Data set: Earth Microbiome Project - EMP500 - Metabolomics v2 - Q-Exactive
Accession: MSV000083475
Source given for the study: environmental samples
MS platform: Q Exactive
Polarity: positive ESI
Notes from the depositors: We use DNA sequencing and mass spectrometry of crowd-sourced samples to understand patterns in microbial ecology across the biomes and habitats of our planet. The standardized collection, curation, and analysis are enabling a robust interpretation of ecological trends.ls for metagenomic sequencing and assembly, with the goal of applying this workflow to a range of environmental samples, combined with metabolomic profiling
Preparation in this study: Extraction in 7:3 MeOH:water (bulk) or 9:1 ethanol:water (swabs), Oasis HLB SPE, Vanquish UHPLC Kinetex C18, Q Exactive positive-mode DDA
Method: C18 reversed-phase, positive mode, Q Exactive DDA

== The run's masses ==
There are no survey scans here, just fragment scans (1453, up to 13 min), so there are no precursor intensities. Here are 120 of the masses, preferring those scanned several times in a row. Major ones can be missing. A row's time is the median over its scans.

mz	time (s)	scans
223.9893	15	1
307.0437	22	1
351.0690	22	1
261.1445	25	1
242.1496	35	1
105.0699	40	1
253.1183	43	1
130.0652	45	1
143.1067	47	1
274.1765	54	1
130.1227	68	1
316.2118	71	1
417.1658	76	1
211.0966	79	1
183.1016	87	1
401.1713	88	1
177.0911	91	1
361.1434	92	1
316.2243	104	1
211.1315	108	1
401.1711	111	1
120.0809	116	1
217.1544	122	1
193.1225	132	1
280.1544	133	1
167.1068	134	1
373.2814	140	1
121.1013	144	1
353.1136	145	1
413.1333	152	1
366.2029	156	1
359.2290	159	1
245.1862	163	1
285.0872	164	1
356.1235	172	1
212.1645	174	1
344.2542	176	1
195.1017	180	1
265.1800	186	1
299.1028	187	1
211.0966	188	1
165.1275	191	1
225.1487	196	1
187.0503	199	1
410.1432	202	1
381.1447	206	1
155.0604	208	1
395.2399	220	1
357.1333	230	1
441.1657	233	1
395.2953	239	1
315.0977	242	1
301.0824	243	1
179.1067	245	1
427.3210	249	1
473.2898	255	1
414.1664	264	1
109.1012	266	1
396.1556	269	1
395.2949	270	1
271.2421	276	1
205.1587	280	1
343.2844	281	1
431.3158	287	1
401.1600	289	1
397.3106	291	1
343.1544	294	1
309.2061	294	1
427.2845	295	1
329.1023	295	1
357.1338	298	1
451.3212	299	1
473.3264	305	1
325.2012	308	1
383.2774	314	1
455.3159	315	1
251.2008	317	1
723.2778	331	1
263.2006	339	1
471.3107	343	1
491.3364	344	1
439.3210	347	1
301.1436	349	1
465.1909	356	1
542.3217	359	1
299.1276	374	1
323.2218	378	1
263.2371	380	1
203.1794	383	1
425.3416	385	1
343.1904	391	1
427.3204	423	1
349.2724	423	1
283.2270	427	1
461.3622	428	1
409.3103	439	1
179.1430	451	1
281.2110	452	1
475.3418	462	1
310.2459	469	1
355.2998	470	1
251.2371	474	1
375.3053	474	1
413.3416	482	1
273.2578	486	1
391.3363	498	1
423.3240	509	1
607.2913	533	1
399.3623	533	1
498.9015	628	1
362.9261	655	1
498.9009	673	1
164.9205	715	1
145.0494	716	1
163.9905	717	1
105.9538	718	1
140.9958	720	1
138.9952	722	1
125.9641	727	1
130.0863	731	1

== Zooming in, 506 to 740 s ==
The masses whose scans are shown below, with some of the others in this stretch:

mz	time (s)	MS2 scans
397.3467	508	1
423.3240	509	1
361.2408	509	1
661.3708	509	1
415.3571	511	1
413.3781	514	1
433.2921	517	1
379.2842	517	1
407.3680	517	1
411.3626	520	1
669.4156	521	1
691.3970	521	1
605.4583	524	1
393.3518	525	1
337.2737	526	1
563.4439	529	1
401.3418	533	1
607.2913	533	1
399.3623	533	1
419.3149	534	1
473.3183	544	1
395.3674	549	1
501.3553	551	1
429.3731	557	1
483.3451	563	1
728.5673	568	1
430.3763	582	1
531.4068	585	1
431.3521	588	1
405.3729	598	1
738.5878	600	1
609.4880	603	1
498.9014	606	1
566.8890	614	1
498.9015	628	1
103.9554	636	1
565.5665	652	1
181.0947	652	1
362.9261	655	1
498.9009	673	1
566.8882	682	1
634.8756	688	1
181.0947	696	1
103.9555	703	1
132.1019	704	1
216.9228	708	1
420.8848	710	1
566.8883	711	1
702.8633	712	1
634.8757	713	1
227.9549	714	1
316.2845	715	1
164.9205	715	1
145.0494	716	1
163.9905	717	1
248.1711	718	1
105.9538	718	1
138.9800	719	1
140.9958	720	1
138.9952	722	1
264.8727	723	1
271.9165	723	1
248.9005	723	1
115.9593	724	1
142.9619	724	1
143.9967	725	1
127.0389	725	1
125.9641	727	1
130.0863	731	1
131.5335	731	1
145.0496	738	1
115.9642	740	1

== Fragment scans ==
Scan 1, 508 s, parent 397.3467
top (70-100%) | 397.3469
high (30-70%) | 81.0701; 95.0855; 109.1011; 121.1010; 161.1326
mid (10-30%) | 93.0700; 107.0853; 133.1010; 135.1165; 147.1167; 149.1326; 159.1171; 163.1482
Composition C28H45O+; not identified further. Confidence 1.00.
Peaks:
- 81.0701 = C6H9+
- 93.0700 = C7H9+
- 95.0855 = C7H11+
- 107.0853 = C8H11+
- 109.1011 = C8H13+
- 149.1326 = C11H17+
- 159.1171 = C12H15+
- 161.1326 = C12H17+
- 163.1482 = C12H19+
- 397.3469 = precursor

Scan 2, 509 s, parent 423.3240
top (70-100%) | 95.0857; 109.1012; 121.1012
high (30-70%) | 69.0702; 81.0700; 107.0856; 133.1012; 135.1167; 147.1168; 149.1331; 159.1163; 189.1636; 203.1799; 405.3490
Composition C29H43O2+; not identified further. Confidence 1.00.
Peaks:
- 69.0702 = C5H9+
- 81.0700 = C6H9+
- 95.0857 = C7H11+
- 107.0856 = C8H11+
- 109.1012 = C8H13+
- 149.1331 = C11H17+
- 159.1163 = C12H15+
- 189.1636 = C14H21+
- 203.1799 = C15H23+

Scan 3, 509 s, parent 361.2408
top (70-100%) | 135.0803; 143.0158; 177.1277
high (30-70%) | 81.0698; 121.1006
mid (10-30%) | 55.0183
[M+H]+ of C19H36O4S; a weak lead is methyl 3-(3-dodecoxy-3-oxopropyl)sulfanylpropanoate, CCCCCCCCCCCCOC(=O)CCSCCC(=O)OC or something close to it. This scan alone may not settle the call. Confidence 0.62.
Peaks:
- 55.0183 = C3H3O+
- 81.0698 = C6H9+
- 135.0803 = C9H11O+
- 143.0158 = C6H7O2S+
- 177.1277 = C12H17O+

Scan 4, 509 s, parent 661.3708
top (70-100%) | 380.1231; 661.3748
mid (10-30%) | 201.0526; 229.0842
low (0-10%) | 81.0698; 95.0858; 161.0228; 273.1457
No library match. No formula scored well. Low-mass fragments fit 95.0858 C7H11+, 81.0698 C6H9+.

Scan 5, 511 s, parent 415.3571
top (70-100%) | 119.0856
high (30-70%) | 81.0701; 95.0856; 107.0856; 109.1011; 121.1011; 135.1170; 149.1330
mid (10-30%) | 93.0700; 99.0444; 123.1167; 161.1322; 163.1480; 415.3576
Composition C28H47O2+; not identified further. Confidence 1.00.
Peaks:
- 81.0701 = C6H9+
- 93.0700 = C7H9+
- 95.0856 = C7H11+
- 99.0444 = C5H7O2+
- 107.0856 = C8H11+
- 109.1011 = C8H13+
- 119.0856 = C9H11+
- 123.1167 = C9H15+
- 149.1330 = C11H17+
- 161.1322 = C12H17+
- 163.1480 = C12H19+
- 415.3576 = precursor

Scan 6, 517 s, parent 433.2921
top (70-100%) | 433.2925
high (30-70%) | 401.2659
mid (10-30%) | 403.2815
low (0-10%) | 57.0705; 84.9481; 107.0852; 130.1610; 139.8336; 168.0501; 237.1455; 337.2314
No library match. Formula candidates: C24H42NaO5+ 0.36. Precursor loses CH2O to 403.2815, CH4O to 401.2659.

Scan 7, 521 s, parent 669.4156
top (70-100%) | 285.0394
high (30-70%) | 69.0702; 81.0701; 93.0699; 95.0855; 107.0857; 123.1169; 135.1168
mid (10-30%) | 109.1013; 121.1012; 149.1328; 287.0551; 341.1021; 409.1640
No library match. Formula candidates: C43H57O6+ 0.76. The first would be C43H56O6 as [M+H]+. Assuming C43H57O6+: peaks explained: 409.1640 C24H25O6+, 341.1021 C19H17O6+, 287.0551 C15H11O6+, 285.0394 C15H9O6+, 149.1328 C11H17+, 123.1169 C9H15+, 109.1013 C8H13+, 107.0857 C8H11+, 95.0855 C7H11+, 93.0699 C7H9+, 81.0701 C6H9+, 69.0702 C5H9+.

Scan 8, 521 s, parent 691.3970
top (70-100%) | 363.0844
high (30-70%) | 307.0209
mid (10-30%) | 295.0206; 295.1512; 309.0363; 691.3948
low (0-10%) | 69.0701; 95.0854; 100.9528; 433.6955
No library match. Formula candidates: C43H56NaO6+ 0.12. Low-mass fragments fit 95.0854 C7H11+, 69.0701 C5H9+.

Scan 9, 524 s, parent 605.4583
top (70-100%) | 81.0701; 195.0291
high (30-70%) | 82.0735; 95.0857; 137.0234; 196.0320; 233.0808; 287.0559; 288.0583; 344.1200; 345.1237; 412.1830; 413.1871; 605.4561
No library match. No formula scored well. Low-mass fragments fit 95.0857 C7H11+, 81.0701 C6H9+.

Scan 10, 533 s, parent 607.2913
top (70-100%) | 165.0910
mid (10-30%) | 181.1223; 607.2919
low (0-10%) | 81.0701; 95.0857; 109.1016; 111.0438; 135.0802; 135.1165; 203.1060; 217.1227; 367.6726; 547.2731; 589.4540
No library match. Formula candidates: C30H48NaO9S+ 0.10. Low-mass fragments fit 165.0910 C10H13O2+, 135.0802 C9H11O+, 111.0438 C6H7O2+, 109.1016 C8H13+, 95.0857 C7H11+, 81.0701 C6H9+.

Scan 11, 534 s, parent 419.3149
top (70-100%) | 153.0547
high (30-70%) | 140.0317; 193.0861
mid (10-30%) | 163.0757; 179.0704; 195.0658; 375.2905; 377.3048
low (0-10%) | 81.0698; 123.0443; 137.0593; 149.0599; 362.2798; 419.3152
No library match. No formula scored well. Precursor loses C2H2O to 377.3048. Low-mass fragments fit 153.0547 C8H9O3+, 123.0443 C7H7O2+, 81.0698 C6H9+.

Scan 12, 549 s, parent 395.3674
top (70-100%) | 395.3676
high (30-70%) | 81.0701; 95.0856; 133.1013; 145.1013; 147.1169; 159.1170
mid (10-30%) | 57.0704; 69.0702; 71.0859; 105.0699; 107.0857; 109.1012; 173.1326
Likely formula C29H50O2 ([M+H-2H2O]+, ion C29H47+). Confidence 0.86.
Peaks:
- 57.0704 = C4H9+
- 69.0702 = C5H9+
- 71.0859 = C5H11+
- 81.0701 = C6H9+
- 95.0856 = C7H11+
- 105.0699 = C8H9+
- 107.0857 = C8H11+
- 109.1012 = C8H13+
- 159.1170 = C12H15+
- 173.1326 = C13H17+
- 395.3676 = precursor

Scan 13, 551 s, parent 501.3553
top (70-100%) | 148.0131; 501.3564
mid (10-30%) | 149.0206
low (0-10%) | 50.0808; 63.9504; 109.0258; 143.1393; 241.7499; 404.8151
Tentative composition C29H50NaO5+. This ion alone may not settle the call. Confidence 0.76.
Peaks:
- 109.0258 = C4H6NaO2+
- 148.0131 = C6H5NaO3+•
- 149.0206 = C6H6NaO3+
- 501.3564 = precursor

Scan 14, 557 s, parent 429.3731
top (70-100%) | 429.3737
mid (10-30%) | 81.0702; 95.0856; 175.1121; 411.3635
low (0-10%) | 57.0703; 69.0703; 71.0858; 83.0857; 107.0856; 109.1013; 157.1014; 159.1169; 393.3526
[M+H]+ of C29H48O2; a weak lead is CCC(CCC(C)C1CCC2C3C(=O)C=C4CC(O)CCC4(C)C3CCC12C)C(C)C or something close to it. Confidence 0.51.
Peaks:
- 57.0703 = C4H9+
- 69.0703 = C5H9+
- 71.0858 = C5H11+
- 81.0702 = C6H9+
- 83.0857 = C6H11+
- 95.0856 = C7H11+
- 107.0856 = C8H11+
- 109.1013 = C8H13+
- 157.1014 = C12H13+
- 159.1169 = C12H15+
- 175.1121 = C12H15O+
- 393.3526 = C29H45+ loss of 2 H2O
- 411.3635 = C29H47O+ loss of H2O
- 429.3737 = precursor
Structure candidates for C29H48O2 [M+H]+, most likely first:
- 40% CCC(CCC(C)C1CCC2C3C(=O)C=C4CC(O)CCC4(C)C3CCC12C)C(C)C
- 8% Stigmastane-3,6-dione, CCC(CCC(C)C1CCC2C3CC(=O)C4CC(=O)CCC4(C)C3CCC12C)C(C)C
- 4% CCC(CCC(C)C1CCC2C3C(C=O)=C4CC(O)CCC4(C)C3CCC12C)C(C)C
- 3% CCC(CCC(C)C1CCC2C3C(=O)C(=O)C4CCCCC4(C)C3CCC12C)C(C)C
- 45% not listed

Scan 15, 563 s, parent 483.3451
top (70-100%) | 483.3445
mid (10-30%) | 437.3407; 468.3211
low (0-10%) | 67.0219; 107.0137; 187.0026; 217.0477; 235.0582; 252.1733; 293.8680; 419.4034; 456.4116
Tentative composition C29H48NaO4+.

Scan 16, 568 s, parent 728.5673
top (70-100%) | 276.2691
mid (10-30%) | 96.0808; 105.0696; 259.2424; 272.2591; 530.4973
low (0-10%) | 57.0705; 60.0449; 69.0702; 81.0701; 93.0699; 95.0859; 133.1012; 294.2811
Probably HexCer 35:2;O3, C41H77NO9, as [M+H]+. Confidence 0.87.
Peaks:
- 57.0705 = C4H9+
- 60.0449 = C2H6NO+
- 69.0702 = C5H9+
- 81.0701 = C6H9+
- 93.0699 = C7H9+
- 95.0859 = C7H11+
- 96.0808 = C6H10N+
- 105.0696 = C8H9+
- 259.2424 = C19H31+
- 272.2591 = C16H34NO2+
- 276.2691 = C19H34N+

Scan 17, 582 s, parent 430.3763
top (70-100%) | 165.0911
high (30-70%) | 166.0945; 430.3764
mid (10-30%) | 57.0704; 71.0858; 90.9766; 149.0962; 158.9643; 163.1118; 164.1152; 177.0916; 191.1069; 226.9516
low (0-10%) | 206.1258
Composition C29H49O2+; not identified further. Confidence 0.95. Class: Prenol lipids. What was isolated is the M+1 isotope of that ion.

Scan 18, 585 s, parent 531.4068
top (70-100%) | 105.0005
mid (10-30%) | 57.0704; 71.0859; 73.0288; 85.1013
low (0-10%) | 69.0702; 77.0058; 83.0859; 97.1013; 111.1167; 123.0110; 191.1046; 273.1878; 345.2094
Likely CCCCCCCCCCCCOC(=O)CCSCCC(=O)OCCCCCCC(O)CCCCC or a close isomer (C30H58O5S, [M+H]+). Confidence 0.87.
Peaks:
- 57.0704 = C4H9+
- 69.0702 = C5H9+
- 71.0859 = C5H11+
- 73.0288 = C3H5O2+
- 77.0058 = C2H5OS+
- 85.1013 = C6H13+
- 97.1013 = C7H13+
- 105.0005 = C3H5O2S+
- 123.0110 = C3H7O3S+
- 345.2094 = C18H33O4S+

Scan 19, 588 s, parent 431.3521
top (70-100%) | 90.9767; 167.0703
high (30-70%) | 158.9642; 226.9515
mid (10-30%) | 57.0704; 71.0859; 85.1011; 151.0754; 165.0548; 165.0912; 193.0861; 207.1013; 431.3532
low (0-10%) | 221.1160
Tentative composition C28H47O3+. Confidence 0.68.
Peaks:
- 57.0704 = C4H9+
- 71.0859 = C5H11+
- 85.1011 = C6H13+
- 151.0754 = C9H11O2+
- 165.0548 = C9H9O3+
- 165.0912 = C10H13O2+
- 167.0703 = C9H11O3+
- 193.0861 = C11H13O3+
- 207.1013 = C12H15O3+
- 431.3532 = precursor
Structure candidates for C28H46O3 [M+H]+, most likely first:
- 28% CC(=CCC1=C(O)C(C)=C(C)C(=O)C1=O)CCCC(C)CCCC(C)CCCC(C)C
- 16% CC1=C(C)C2=C(CCC(C)(CCCC(C)CCCC(C)CCCC(C)C)O2)C(=O)C1=O
- 4% COC1=C(CC=C(C)CCCC(C)CCCC(C)CCCC(C)C)C(=O)C(C)=CC1=O
- 52% not listed

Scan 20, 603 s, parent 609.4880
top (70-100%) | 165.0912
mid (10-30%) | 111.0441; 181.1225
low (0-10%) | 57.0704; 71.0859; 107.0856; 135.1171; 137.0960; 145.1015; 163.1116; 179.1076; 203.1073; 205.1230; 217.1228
Composition C40H65O4+; not identified further. This scan alone may not settle the call. Confidence 0.90.
Peaks:
- 111.0441 = C6H7O2+
- 165.0912 = C10H13O2+
- 181.1225 = C11H17O2+
- 203.1073 = C13H15O2+
- 217.1228 = C14H17O2+

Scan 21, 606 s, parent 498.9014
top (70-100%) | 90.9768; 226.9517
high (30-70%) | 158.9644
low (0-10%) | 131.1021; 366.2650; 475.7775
Likely salt cluster ion. Confidence 0.96.

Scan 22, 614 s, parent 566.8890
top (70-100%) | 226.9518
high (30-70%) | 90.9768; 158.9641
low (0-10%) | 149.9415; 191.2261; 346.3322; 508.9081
Likely salt cluster ion. Confidence 0.80.

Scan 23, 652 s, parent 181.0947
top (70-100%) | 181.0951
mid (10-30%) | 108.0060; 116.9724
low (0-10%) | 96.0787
Likely formula C7H14N2O2 ([M+Na]+, ion C7H14N2NaO2+). Confidence 0.97.
Peaks:
- 96.0787 = C4H11NNa+ loss of C3H3NO2
- 108.0060 = C3H3NNaO2+ loss of C4H11N
- 181.0951 = precursor
Structure candidates for C7H14N2O2 [M+Na]+, most likely first:
- 28% N-(diethylcarbamoyl)acetamide, CCN(CC)C(=O)NC(C)=O
- 72% not listed

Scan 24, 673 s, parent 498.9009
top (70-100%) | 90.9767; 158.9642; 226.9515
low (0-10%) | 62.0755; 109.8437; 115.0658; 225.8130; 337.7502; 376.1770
Likely salt cluster ion. Confidence 0.96.

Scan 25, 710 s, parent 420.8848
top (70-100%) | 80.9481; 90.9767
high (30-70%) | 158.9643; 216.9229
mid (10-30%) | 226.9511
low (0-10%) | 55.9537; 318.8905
Likely inorganic or metal-containing ion. Confidence 0.80.

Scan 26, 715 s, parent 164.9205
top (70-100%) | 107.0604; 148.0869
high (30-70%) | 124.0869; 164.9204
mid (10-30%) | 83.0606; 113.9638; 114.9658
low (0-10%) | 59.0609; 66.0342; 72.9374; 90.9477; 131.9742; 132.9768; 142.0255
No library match. No formula scored well.

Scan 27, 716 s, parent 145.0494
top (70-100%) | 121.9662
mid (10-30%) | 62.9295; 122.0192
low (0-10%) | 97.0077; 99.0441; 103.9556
Tentative composition C6H9O4+. The call may need more than this one scan. Some main peaks are unassigned, so the spectrum may be mixed.

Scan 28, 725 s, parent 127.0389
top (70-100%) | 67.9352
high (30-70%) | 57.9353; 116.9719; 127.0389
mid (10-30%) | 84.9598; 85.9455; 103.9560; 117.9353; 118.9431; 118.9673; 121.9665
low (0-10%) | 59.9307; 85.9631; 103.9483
Composition C6H7O3+; not identified further. This scan alone may not settle the call. Some main peaks are unassigned, so the spectrum may be mixed.

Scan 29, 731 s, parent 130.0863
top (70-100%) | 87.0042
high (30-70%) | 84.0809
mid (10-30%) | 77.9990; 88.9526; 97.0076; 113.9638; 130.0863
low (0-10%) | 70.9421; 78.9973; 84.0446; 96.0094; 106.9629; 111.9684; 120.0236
Likely formula C6H11NO2 ([M+H]+, ion C6H12NO2+). Some main peaks are unassigned, so the spectrum may be mixed.

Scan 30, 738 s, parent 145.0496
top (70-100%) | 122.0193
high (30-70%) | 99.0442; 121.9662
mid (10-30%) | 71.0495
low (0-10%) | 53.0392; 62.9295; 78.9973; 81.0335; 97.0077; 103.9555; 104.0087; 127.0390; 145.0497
Composition C6H9O4+; not identified further. Some main peaks are unassigned, so the spectrum may be mixed.

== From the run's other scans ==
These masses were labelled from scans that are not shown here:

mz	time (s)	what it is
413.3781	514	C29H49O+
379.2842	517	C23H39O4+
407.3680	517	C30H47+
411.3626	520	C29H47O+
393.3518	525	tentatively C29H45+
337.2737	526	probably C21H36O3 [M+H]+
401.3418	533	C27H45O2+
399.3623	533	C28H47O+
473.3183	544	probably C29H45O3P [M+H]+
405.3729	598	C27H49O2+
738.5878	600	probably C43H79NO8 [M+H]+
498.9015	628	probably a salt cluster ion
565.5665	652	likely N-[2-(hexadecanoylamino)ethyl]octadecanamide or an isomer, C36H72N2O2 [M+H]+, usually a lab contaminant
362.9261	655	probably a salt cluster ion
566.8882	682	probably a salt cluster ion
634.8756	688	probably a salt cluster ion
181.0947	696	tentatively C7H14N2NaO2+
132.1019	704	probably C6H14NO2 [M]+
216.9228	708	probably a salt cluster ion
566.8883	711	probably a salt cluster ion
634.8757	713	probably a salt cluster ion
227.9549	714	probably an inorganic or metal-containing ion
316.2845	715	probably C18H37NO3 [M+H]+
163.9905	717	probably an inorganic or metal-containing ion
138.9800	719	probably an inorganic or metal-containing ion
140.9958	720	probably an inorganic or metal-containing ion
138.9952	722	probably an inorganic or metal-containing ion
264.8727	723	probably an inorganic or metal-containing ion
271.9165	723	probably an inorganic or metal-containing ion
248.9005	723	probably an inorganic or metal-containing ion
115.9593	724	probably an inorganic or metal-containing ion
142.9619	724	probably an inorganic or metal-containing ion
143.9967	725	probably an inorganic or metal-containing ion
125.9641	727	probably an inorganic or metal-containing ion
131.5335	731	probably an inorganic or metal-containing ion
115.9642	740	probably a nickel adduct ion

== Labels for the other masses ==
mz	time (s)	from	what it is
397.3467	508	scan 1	C28H45O+
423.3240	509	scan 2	C29H43O2+
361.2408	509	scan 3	tentatively methyl 3-(3-dodecoxy-3-oxopropyl)sulfanylpropanoate or an isomer, C19H36O4S [M+H]+, usually a lab contaminant
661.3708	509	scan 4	unknown
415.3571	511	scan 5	C28H47O2+
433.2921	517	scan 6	unknown
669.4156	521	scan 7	unknown
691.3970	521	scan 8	unknown
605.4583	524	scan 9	unknown
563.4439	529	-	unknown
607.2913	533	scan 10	unknown
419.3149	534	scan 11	unknown
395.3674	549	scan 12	probably C29H50O2 [M+H-2H2O]+
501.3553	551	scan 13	tentatively C29H50NaO5+
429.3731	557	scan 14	tentatively CCC(CCC(C)C1CCC2C3C(=O)C=C4CC(O)CCC4(C)C3CCC12C)C(C)C or an isomer, C29H48O2 [M+H]+
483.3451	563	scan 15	tentatively C29H48NaO4+
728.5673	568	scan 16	likely HexCer 35:2;O3, C41H77NO9 [M+H]+
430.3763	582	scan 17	perhaps an isotope peak of C29H49O2+
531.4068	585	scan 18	likely CCCCCCCCCCCCOC(=O)CCSCCC(=O)OCCCCCCC(O)CCCCC or an isomer, C30H58O5S [M+H]+, usually a lab contaminant
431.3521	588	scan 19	tentatively C28H47O3+
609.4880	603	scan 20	probably C40H65O4+
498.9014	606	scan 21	probably a salt cluster ion
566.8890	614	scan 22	probably a salt cluster ion
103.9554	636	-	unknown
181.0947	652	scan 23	probably C7H14N2O2 [M+Na]+
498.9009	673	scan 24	probably a salt cluster ion
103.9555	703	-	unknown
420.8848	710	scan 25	probably an inorganic or metal-containing ion
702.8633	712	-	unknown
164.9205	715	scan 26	unknown
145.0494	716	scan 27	tentatively C6H9O4+ (the spectrum may be mixed)
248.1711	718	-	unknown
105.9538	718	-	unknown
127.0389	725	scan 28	probably C6H7O3+ (the spectrum may be mixed)
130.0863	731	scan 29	probably C6H11NO2 [M+H]+ (the spectrum may be mixed)
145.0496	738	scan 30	probably C6H9O4+ (the spectrum may be mixed)